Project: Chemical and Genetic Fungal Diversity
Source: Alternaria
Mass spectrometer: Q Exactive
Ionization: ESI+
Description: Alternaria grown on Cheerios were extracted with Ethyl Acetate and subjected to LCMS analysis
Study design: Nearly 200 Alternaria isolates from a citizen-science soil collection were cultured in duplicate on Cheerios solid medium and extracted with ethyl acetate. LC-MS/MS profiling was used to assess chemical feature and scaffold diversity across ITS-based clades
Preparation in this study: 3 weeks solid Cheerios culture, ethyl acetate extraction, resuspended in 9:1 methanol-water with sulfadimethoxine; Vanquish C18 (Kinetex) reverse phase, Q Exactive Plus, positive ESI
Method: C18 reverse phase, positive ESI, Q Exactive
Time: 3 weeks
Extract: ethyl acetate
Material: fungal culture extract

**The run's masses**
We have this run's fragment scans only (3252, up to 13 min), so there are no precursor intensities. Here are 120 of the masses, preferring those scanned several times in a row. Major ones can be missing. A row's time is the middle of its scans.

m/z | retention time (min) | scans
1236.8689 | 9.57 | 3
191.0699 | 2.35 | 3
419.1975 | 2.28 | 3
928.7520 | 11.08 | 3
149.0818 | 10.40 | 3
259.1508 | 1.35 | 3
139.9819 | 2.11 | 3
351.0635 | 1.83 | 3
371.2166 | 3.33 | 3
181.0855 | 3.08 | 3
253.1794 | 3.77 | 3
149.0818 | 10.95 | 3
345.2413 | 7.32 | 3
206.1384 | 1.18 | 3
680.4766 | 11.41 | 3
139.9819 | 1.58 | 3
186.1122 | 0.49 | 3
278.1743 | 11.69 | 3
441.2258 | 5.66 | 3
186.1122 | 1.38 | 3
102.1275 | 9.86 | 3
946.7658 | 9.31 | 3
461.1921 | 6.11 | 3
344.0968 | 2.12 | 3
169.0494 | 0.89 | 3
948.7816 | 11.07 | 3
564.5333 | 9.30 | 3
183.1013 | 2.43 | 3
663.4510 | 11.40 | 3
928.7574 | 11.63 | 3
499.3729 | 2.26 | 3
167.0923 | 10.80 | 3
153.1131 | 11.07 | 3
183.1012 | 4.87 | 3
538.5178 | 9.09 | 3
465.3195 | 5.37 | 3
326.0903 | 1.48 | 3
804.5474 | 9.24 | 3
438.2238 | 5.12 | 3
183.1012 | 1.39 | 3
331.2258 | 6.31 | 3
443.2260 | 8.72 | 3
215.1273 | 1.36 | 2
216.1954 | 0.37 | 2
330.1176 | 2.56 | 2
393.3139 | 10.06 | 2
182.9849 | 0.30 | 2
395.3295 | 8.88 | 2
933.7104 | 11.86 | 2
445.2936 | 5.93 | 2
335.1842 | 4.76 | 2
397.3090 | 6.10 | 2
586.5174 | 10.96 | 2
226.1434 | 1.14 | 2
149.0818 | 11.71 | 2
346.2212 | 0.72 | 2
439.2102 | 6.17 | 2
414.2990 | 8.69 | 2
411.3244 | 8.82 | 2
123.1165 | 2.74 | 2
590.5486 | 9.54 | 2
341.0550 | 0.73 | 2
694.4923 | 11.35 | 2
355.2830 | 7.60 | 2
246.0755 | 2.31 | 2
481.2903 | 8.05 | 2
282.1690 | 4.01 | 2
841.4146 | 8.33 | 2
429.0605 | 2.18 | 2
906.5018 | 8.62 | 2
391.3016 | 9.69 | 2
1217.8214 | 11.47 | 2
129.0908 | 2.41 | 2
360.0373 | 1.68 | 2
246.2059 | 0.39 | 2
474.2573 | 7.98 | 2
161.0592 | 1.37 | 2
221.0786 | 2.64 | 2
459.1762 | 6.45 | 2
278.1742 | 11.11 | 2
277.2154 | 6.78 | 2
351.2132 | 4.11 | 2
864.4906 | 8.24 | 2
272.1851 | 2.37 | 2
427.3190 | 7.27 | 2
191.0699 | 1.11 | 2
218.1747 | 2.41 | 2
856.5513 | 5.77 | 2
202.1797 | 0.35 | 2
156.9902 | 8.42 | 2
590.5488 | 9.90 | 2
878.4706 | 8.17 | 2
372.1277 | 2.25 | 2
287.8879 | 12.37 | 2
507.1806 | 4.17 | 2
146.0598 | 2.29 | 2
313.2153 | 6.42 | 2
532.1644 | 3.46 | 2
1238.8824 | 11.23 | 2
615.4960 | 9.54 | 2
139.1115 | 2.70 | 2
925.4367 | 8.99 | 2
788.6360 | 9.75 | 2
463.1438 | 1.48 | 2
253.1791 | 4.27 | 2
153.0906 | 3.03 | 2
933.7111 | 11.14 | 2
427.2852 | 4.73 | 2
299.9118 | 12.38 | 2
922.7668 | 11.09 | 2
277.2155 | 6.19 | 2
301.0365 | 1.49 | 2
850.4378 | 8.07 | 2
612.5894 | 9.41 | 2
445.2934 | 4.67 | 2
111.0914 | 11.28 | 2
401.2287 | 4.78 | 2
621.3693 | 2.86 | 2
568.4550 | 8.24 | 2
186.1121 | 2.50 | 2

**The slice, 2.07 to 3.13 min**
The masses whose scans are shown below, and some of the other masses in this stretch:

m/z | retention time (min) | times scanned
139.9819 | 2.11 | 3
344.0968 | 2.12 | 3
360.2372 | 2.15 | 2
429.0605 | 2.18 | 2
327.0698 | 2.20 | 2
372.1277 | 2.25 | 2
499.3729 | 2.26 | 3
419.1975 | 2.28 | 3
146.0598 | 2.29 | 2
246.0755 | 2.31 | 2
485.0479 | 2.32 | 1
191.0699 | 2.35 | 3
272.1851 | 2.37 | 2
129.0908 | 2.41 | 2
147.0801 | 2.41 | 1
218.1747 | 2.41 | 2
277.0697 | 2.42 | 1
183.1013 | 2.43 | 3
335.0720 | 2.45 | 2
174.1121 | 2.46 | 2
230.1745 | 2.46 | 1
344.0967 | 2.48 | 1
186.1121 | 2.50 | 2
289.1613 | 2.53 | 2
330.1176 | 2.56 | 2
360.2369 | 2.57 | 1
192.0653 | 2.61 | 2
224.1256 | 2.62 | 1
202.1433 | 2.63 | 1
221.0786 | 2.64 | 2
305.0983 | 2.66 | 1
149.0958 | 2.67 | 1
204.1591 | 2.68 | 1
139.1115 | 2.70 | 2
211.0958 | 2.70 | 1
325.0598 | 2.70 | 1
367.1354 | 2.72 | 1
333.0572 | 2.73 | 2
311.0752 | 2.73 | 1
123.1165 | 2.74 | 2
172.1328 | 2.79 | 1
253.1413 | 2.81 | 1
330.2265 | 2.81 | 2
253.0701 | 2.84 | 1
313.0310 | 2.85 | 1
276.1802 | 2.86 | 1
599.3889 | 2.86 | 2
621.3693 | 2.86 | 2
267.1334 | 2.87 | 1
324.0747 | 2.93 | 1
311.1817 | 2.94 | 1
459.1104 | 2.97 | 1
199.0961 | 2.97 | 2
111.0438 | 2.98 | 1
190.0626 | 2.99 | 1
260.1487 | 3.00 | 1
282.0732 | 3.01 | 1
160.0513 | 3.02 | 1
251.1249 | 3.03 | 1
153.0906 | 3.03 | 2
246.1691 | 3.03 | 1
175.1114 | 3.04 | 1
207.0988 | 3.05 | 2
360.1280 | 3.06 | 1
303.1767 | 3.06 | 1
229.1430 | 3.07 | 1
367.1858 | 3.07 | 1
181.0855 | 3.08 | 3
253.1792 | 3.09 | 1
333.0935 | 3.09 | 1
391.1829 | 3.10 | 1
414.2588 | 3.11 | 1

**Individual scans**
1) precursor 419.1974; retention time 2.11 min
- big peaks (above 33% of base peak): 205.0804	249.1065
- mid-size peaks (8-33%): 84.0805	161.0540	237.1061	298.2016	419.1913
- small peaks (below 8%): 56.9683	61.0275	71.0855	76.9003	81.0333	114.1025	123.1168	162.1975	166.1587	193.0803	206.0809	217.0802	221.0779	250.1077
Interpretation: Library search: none. No confident formula. Small ions: 123.1168 C9H15+, 84.0805 C5H10N+.

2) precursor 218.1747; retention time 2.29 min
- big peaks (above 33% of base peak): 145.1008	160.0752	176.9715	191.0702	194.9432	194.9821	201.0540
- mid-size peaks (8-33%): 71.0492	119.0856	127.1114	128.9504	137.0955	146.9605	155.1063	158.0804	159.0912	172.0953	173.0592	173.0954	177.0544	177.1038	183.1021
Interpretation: C11H24NO3+; most likely C11H20O3 as [M+NH4]+. No structure assigned. Much of the strong signal is not assigned to this ion.

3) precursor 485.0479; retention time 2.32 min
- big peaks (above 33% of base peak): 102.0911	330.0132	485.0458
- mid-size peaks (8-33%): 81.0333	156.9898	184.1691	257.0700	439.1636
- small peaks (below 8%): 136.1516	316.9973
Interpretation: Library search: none. No confident formula. Small ions: 102.0911 C5H12NO+, 81.0333 C5H5O+.

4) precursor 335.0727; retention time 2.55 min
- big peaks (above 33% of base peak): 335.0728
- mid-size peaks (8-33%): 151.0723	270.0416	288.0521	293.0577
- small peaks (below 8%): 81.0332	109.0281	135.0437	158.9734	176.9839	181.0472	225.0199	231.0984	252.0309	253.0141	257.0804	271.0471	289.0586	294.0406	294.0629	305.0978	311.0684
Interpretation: Best ion formula, uncertain: C14H16NaO8+. This ion alone may not settle the call.

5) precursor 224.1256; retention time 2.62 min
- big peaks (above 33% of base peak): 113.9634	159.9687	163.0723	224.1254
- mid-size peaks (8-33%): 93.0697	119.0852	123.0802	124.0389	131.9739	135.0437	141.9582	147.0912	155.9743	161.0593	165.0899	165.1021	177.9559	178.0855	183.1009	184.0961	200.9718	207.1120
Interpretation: Composition C10H19NNaO3+; not identified further. This ion alone may not settle the call.

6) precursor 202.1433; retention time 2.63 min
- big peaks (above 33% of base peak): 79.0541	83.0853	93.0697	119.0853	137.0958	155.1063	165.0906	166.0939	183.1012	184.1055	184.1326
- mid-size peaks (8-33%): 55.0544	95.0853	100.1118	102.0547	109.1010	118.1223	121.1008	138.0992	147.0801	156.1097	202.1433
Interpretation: Composition C10H20NO3+; not identified further. (p = 0.97).
Peaks: 202.1433 C10H20NO3+ (precursor) | 184.1326 C10H18NO2+ | 155.1063 C9H15O2+ | 137.0958 C9H13O+ | 119.0853 C9H11+ | 118.1223 C6H16NO+ | 109.1010 C8H13+ | 102.0547 C4H8NO2+ | 100.1118 C6H14N+ | 95.0853 C7H11+ | 93.0697 C7H9+ | 83.0853 C6H11+ | 79.0541 C6H7+ | 55.0544 C4H7+

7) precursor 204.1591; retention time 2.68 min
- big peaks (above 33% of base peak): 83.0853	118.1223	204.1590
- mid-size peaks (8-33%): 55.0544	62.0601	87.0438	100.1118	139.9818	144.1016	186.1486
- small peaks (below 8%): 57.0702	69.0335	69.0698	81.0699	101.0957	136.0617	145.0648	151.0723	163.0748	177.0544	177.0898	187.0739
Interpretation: C10H22NO3+; most likely C10H21NO3 as [M+H]+. No structure assigned. (p = 0.85).
Peaks: 204.1590 C10H22NO3+ (precursor) | 186.1486 C10H20NO2+ | 144.1016 C7H14NO2+ | 118.1223 C6H16NO+ | 101.0957 C6H13O+ | 100.1118 C6H14N+ | 87.0438 C4H7O2+ | 83.0853 C6H11+ | 69.0698 C5H9+ | 69.0335 C4H5O+ | 62.0601 C2H8NO+ | 57.0702 C4H9+ | 55.0544 C4H7+

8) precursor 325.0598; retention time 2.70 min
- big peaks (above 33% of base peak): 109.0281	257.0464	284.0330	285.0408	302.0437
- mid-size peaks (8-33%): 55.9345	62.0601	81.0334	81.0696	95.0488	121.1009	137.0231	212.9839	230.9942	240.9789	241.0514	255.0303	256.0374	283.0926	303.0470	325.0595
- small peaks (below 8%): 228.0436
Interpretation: Likely iron adduct ion: FeC13H19NO5+. (p = 0.67)

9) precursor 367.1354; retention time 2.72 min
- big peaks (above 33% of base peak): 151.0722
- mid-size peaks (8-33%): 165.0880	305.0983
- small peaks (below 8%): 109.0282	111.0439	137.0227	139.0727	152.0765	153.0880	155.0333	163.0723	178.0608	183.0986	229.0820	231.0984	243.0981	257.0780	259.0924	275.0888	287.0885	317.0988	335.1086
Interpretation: Best ion formula, uncertain: C16H24NaO8+. This ion alone may not settle the call. (p = 0.77).
Peaks: 335.1086 C15H20NaO7+ | 305.0983 C14H18NaO6+ | 275.0888 C13H16NaO5+ | 231.0984 C12H16NaO3+ | 183.0986 C8H16NaO3+ | 165.0880 C8H14NaO2+ | 151.0722 C7H12NaO2+ | 109.0282 C6H5O2+

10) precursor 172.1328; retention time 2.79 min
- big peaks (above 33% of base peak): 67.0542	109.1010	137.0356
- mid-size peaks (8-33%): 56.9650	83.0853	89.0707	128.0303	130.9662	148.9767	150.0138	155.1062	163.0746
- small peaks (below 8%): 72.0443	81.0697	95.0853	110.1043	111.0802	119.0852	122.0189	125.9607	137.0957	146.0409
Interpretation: C9H18NO2+; most likely C9H14O2 as [M+NH4]+. No structure assigned. (p = 0.77).
Peaks: 155.1062 C9H15O2+ | 137.0957 C9H13O+ | 119.0852 C9H11+ | 111.0802 C7H11O+ | 109.1010 C8H13+ | 95.0853 C7H11+ | 83.0853 C6H11+ | 81.0697 C6H9+ | 67.0542 C5H7+

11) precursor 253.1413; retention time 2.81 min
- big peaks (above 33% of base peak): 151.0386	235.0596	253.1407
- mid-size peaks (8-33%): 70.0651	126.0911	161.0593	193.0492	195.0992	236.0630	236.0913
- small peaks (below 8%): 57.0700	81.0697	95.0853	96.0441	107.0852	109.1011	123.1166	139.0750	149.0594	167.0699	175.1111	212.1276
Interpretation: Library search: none. No confident formula. Small ions: 123.1166 C9H15+, 81.0697 C6H9+, 70.0651 C4H8N+.

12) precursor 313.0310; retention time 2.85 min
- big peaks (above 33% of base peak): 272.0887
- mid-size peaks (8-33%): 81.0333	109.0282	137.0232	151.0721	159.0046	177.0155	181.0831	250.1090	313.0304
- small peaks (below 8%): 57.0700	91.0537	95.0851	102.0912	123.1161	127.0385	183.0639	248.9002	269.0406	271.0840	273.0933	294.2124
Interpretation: C14H10NaO7+; most likely C14H10O7 as [M+Na]+. No structure assigned.

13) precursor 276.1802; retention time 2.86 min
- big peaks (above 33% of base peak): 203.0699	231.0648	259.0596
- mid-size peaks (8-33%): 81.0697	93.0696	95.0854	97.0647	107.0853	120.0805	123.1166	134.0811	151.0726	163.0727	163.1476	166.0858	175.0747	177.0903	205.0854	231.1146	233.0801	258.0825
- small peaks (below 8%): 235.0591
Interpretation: Best ion formula, uncertain: C13H26NO5+. This ion alone may not settle the call. Much of the strong signal is not assigned to this ion.

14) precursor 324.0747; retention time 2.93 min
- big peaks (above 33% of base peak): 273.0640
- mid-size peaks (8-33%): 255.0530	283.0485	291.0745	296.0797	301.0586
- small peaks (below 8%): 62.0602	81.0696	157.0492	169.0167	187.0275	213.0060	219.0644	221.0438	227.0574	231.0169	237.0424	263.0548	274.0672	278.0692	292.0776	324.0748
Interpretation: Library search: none. Candidate ion formulas, none certain: C11H18NO8S+, score 0.08. Small ions: 62.0602 C2H8NO+.

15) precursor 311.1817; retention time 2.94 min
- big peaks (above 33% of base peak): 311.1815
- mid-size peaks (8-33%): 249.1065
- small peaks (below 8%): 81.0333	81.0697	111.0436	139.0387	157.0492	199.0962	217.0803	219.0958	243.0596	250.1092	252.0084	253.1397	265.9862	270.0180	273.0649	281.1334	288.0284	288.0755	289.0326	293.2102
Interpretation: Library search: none. No confident formula. Small ions: 81.0333 C5H5O+.

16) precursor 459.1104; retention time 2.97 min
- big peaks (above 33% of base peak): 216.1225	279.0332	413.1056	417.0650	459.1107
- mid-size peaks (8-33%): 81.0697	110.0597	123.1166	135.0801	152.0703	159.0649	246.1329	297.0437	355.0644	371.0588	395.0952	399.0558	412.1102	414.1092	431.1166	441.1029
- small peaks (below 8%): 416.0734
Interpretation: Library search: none. No confident formula. Neutral losses: CO to 431.1166, C3H6 to 417.0650, CH2O2 to 413.1056, CH2O2 + H2O to 395.0952. Small ions: 159.0649 C7H11O4+, 152.0703 C8H10NO2+, 135.0801 C9H11O+, 123.1166 C9H15+, 110.0597 C6H8NO+, 81.0697 C6H9+.

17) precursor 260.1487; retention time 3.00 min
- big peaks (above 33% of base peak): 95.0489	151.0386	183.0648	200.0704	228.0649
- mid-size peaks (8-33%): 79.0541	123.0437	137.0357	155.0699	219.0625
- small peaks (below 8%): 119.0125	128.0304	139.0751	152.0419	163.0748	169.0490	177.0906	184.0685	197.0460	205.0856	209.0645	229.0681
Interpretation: C12H22NO5+; most likely C12H18O5 as [M+NH4]+. No structure assigned. (p = 0.86).
Peaks: 183.0648 C9H11O4+ | 155.0699 C8H11O3+ | 123.0437 C7H7O2+ | 95.0489 C6H7O+ | 79.0541 C6H7+

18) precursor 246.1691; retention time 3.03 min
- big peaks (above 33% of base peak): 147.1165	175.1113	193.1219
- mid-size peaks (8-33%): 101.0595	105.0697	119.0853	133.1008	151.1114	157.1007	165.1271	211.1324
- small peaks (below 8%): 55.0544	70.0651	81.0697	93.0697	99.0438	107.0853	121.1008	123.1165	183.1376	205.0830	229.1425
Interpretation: Composition C12H24NO4+; not identified further. (p = 1.00).
Peaks: 229.1425 C12H21O4+ | 211.1324 C12H19O3+ | 193.1219 C12H17O2+ | 175.1113 C12H15O+ | 165.1271 C11H17O+ | 157.1007 C12H13+ | 151.1114 C10H15O+ | 147.1165 C11H15+ | 133.1008 C10H13+ | 123.1165 C9H15+ | 119.0853 C9H11+ | 107.0853 C8H11+ | 105.0697 C8H9+ | 101.0595 C5H9O2+ | 99.0438 C5H7O2+

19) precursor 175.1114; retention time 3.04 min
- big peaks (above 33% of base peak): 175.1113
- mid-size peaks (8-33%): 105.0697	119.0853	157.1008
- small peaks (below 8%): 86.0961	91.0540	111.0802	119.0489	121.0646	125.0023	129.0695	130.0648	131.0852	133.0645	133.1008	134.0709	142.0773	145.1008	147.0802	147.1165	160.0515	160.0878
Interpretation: Composition C12H15O+; not identified further. May be an in-source fragment. (p = 1.00).
Peaks: 175.1113 C12H15O+ (precursor) | 160.0878 C11H12O+• | 157.1008 C12H13+ | 147.1165 C11H15+ | 147.0802 C10H11O+ | 145.1008 C11H13+ | 142.0773 C11H10+• | 133.1008 C10H13+ | 133.0645 C9H9O+ | 131.0852 C10H11+ | 129.0695 C10H9+ | 121.0646 C8H9O+ | 119.0853 C9H11+ | 119.0489 C8H7O+ | 111.0802 C7H11O+ | 105.0697 C8H9+ | 91.0540 C7H7+

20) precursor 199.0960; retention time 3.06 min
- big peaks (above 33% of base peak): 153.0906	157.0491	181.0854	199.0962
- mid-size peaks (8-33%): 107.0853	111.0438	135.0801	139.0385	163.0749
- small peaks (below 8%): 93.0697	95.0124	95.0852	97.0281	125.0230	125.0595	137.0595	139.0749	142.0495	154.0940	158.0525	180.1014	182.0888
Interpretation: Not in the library, but it fragments like Frequentin (CCCC=CC=CC1CC(O)C(O)C(=O)C1C=O) offset by -54.0470 = -C4H6. (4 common, 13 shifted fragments) Ion C10H15O4+, neutral C10H14O4. Treat the relationship as a lead only.
Peaks: 199.0962 C10H15O4+ (precursor) | 181.0854 C10H13O3+ | 163.0749 C10H11O2+ | 157.0491 C7H9O4+ | 153.0906 C9H13O2+ | 139.0749 C8H11O2+ | 139.0385 C7H7O3+ | 135.0801 C9H11O+ | 125.0595 C7H9O2+ | 111.0438 C6H7O2+ | 107.0853 C8H11+ | 97.0281 C5H5O2+ | 93.0697 C7H9+

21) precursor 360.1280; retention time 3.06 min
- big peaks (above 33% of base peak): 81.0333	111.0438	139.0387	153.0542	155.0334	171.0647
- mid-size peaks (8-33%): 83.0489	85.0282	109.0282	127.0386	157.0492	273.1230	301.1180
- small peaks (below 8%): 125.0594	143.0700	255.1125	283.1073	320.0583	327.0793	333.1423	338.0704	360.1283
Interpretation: C15H22NO9+; most likely C15H18O9 as [M+NH4]+. No structure assigned. (p = 0.96).
Peaks: 360.1283 C15H22NO9+ (precursor) | 171.0647 C8H11O4+ | 157.0492 C7H9O4+ | 155.0334 C7H7O4+ | 153.0542 C8H9O3+ | 143.0700 C7H11O3+ | 139.0387 C7H7O3+ | 127.0386 C6H7O3+ | 125.0594 C7H9O2+ | 111.0438 C6H7O2+ | 109.0282 C6H5O2+ | 85.0282 C4H5O2+ | 83.0489 C5H7O+ | 81.0333 C5H5O+

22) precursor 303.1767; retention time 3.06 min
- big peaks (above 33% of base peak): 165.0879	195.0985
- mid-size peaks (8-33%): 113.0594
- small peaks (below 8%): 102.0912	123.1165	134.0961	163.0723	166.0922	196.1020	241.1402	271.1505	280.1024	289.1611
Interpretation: Composition C11H23N6O4+; not identified further. (p = 0.90).
Peaks: 165.0879 C6H9N6+ | 113.0594 C6H9O2+

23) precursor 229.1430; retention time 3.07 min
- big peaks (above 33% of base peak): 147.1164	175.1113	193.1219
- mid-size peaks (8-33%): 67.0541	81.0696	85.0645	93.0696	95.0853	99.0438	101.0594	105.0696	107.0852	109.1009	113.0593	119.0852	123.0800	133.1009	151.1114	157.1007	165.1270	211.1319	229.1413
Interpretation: Probably FA 12:2;O2, C12H20O4, as [M+H]+. (p = 0.71).
Peaks: 229.1413 C12H21O4+ (precursor) | 211.1319 C12H19O3+ | 193.1219 C12H17O2+ | 175.1113 C12H15O+ | 165.1270 C11H17O+ | 157.1007 C12H13+ | 151.1114 C10H15O+ | 147.1164 C11H15+ | 133.1009 C10H13+ | 123.0800 C8H11O+ | 119.0852 C9H11+ | 113.0593 C6H9O2+ | 109.1009 C8H13+ | 107.0852 C8H11+ | 105.0696 C8H9+ | 101.0594 C5H9O2+ | 99.0438 C5H7O2+ | 95.0853 C7H11+ | 93.0696 C7H9+ | 85.0645 C5H9O+ | 81.0696 C6H9+ | 67.0541 C5H7+

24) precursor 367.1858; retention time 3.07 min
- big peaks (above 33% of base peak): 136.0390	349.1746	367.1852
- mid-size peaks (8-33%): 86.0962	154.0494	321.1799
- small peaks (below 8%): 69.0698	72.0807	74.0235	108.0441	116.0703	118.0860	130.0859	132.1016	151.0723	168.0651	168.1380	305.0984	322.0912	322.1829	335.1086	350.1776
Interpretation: C18H27N2O6+; most likely C18H26N2O6 as [M+H]+. No structure assigned. (p = 0.96).
Peaks: 367.1852 C18H27N2O6+ (precursor) | 349.1746 C18H25N2O5+ | 321.1799 C17H25N2O4+ | 168.1380 C10H18NO+ | 168.0651 C8H10NO3+ | 154.0494 C7H8NO3+ | 136.0390 C7H6NO2+ | 132.1016 C6H14NO2+ | 130.0859 C6H12NO2+ | 118.0860 C5H12NO2+ | 116.0703 C5H10NO2+ | 108.0441 C6H6NO+ | 86.0962 C5H12N+ | 74.0235 C2H4NO2+ | 72.0807 C4H10N+ | 69.0698 C5H9+

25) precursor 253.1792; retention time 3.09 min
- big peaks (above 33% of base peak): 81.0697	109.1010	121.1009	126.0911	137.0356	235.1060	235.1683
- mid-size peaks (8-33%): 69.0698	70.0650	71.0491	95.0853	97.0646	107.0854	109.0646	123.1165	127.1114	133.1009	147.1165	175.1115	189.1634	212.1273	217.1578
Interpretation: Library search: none. No confident formula. Neutral losses: H2O to 235.1683, 2 H2O to 217.1578, CH2O2 + H2O to 189.1634. Small ions: 147.1165 C11H15+, 133.1009 C10H13+, 127.1114 C8H15O+, 123.1165 C9H15+, 109.1010 C8H13+, 109.0646 C7H9O+, 107.0854 C8H11+, 97.0646 C6H9O+, 95.0853 C7H11+, 81.0697 C6H9+, 71.0491 C4H7O+, 69.0698 C5H9+.

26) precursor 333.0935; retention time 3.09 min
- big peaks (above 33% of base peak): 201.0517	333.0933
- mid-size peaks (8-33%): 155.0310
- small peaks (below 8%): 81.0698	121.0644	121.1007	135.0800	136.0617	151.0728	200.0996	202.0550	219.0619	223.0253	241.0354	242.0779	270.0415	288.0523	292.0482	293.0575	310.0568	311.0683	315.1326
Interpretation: C15H18NaO7+; most likely C15H18O7 as [M+Na]+. No structure assigned. (p = 0.95).
Peaks: 333.0933 C15H18NaO7+ (precursor) | 201.0517 C10H10NaO3+ | 155.0310 C5H8NaO4+

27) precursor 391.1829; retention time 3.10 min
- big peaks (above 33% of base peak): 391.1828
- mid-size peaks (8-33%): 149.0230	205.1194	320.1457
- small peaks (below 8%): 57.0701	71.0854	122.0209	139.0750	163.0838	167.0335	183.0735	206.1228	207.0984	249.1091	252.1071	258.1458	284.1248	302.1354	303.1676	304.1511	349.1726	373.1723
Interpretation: C18H28N2NaO6+; most likely C18H28N2O6 as [M+Na]+. No structure assigned. (p = 0.93).
Peaks: 391.1828 C18H28N2NaO6+ (precursor) | 373.1723 C18H26N2NaO5+ | 349.1726 C16H26N2NaO5+ | 320.1457 C15H23NNaO5+ | 304.1511 C15H23NNaO4+ | 303.1676 C15H24N2NaO3+ | 302.1354 C15H21NNaO4+ | 284.1248 C15H19NNaO3+ | 258.1458 C14H21NNaO2+ | 249.1091 C12H18NaO4+ | 207.0984 C10H16NaO3+ | 205.1194 C11H18NaO2+ | 183.0735 C6H12N2NaO3+ | 167.0335 C8H7O4+ | 163.0838 C7H12N2NaO+ | 149.0230 C8H5O3+ | 139.0750 C8H11O2+ | 122.0209 C4H5NNaO2+ | 71.0854 C5H11+ | 57.0701 C4H9+

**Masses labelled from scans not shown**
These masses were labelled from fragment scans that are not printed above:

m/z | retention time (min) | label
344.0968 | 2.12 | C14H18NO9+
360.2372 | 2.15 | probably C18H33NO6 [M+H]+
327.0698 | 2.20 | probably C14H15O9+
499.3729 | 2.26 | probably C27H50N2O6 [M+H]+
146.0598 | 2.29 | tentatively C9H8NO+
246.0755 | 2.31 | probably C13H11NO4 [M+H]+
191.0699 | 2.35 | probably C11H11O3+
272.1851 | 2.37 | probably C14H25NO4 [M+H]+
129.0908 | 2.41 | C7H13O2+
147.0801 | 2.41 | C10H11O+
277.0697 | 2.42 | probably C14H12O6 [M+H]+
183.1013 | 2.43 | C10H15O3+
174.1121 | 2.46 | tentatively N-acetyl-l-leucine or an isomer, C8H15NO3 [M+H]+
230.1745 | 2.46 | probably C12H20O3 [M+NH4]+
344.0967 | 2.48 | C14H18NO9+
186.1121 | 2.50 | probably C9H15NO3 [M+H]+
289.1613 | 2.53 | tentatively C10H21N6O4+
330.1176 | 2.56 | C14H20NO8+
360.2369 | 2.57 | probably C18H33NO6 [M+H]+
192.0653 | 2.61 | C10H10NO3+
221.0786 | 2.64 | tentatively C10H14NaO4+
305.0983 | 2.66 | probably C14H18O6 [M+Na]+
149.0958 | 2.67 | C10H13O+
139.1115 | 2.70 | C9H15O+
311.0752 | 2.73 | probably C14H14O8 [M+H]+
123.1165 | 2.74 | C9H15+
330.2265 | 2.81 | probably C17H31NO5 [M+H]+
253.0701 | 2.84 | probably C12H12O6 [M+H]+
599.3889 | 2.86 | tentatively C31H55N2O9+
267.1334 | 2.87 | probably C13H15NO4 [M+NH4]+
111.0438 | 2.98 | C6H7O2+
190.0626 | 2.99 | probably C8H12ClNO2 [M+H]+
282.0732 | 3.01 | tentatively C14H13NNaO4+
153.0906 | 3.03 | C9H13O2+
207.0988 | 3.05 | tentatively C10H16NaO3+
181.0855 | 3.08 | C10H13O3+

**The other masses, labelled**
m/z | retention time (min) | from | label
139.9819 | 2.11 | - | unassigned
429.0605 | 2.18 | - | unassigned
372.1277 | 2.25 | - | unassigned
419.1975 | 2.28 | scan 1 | unassigned
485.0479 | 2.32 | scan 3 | unassigned
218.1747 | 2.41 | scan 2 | probably C11H20O3 [M+NH4]+ (the spectrum may be mixed)
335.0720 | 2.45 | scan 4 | tentatively C14H16NaO8+
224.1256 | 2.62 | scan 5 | probably C10H19NNaO3+
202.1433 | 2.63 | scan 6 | C10H20NO3+
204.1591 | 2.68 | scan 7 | probably C10H21NO3 [M+H]+
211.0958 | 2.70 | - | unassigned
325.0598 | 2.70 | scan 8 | probably an iron adduct ion
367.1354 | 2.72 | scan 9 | tentatively C16H24NaO8+
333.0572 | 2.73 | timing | probably [M+Na]+ of the molecule that gives 311.0752 (C14H14O8)
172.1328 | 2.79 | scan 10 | probably C9H14O2 [M+NH4]+
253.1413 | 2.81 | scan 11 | unassigned
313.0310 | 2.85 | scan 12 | probably C14H10O7 [M+Na]+
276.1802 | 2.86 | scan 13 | tentatively C13H26NO5+ (the spectrum may be mixed)
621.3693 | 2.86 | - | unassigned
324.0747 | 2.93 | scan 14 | unassigned
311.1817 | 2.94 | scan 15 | unassigned
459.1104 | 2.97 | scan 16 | unassigned
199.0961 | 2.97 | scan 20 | C10H15O4+
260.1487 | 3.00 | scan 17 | probably C12H18O5 [M+NH4]+
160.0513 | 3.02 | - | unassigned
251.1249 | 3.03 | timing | probably [M+Na]+ of the molecule that gives 229.1430 (likely FA 12:2;O2)
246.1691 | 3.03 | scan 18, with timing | probably [M+NH4]+ of the molecule that gives 229.1430 (likely FA 12:2;O2)
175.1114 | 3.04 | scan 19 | C12H15O+
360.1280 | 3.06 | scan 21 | probably C15H18O9 [M+NH4]+
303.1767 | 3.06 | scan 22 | C11H23N6O4+
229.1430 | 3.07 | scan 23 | likely FA 12:2;O2, C12H20O4 [M+H]+
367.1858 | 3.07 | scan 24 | probably C18H26N2O6 [M+H]+
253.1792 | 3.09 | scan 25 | unassigned
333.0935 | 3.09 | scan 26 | probably C15H18O7 [M+Na]+
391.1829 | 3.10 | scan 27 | probably C18H28N2O6 [M+Na]+
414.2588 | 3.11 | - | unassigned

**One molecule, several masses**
- At 2.73 min, 2 masses probably come from one molecule, C14H14O8: 311.0752 [M+H]+ and 333.0572 [M+Na]+.
- At 3.07 min, 3 masses probably come from one molecule, likely FA 12:2;O2 (C12H20O4): 229.1430 [M+H]+, 251.1249 [M+Na]+ and 246.1691 [M+NH4]+.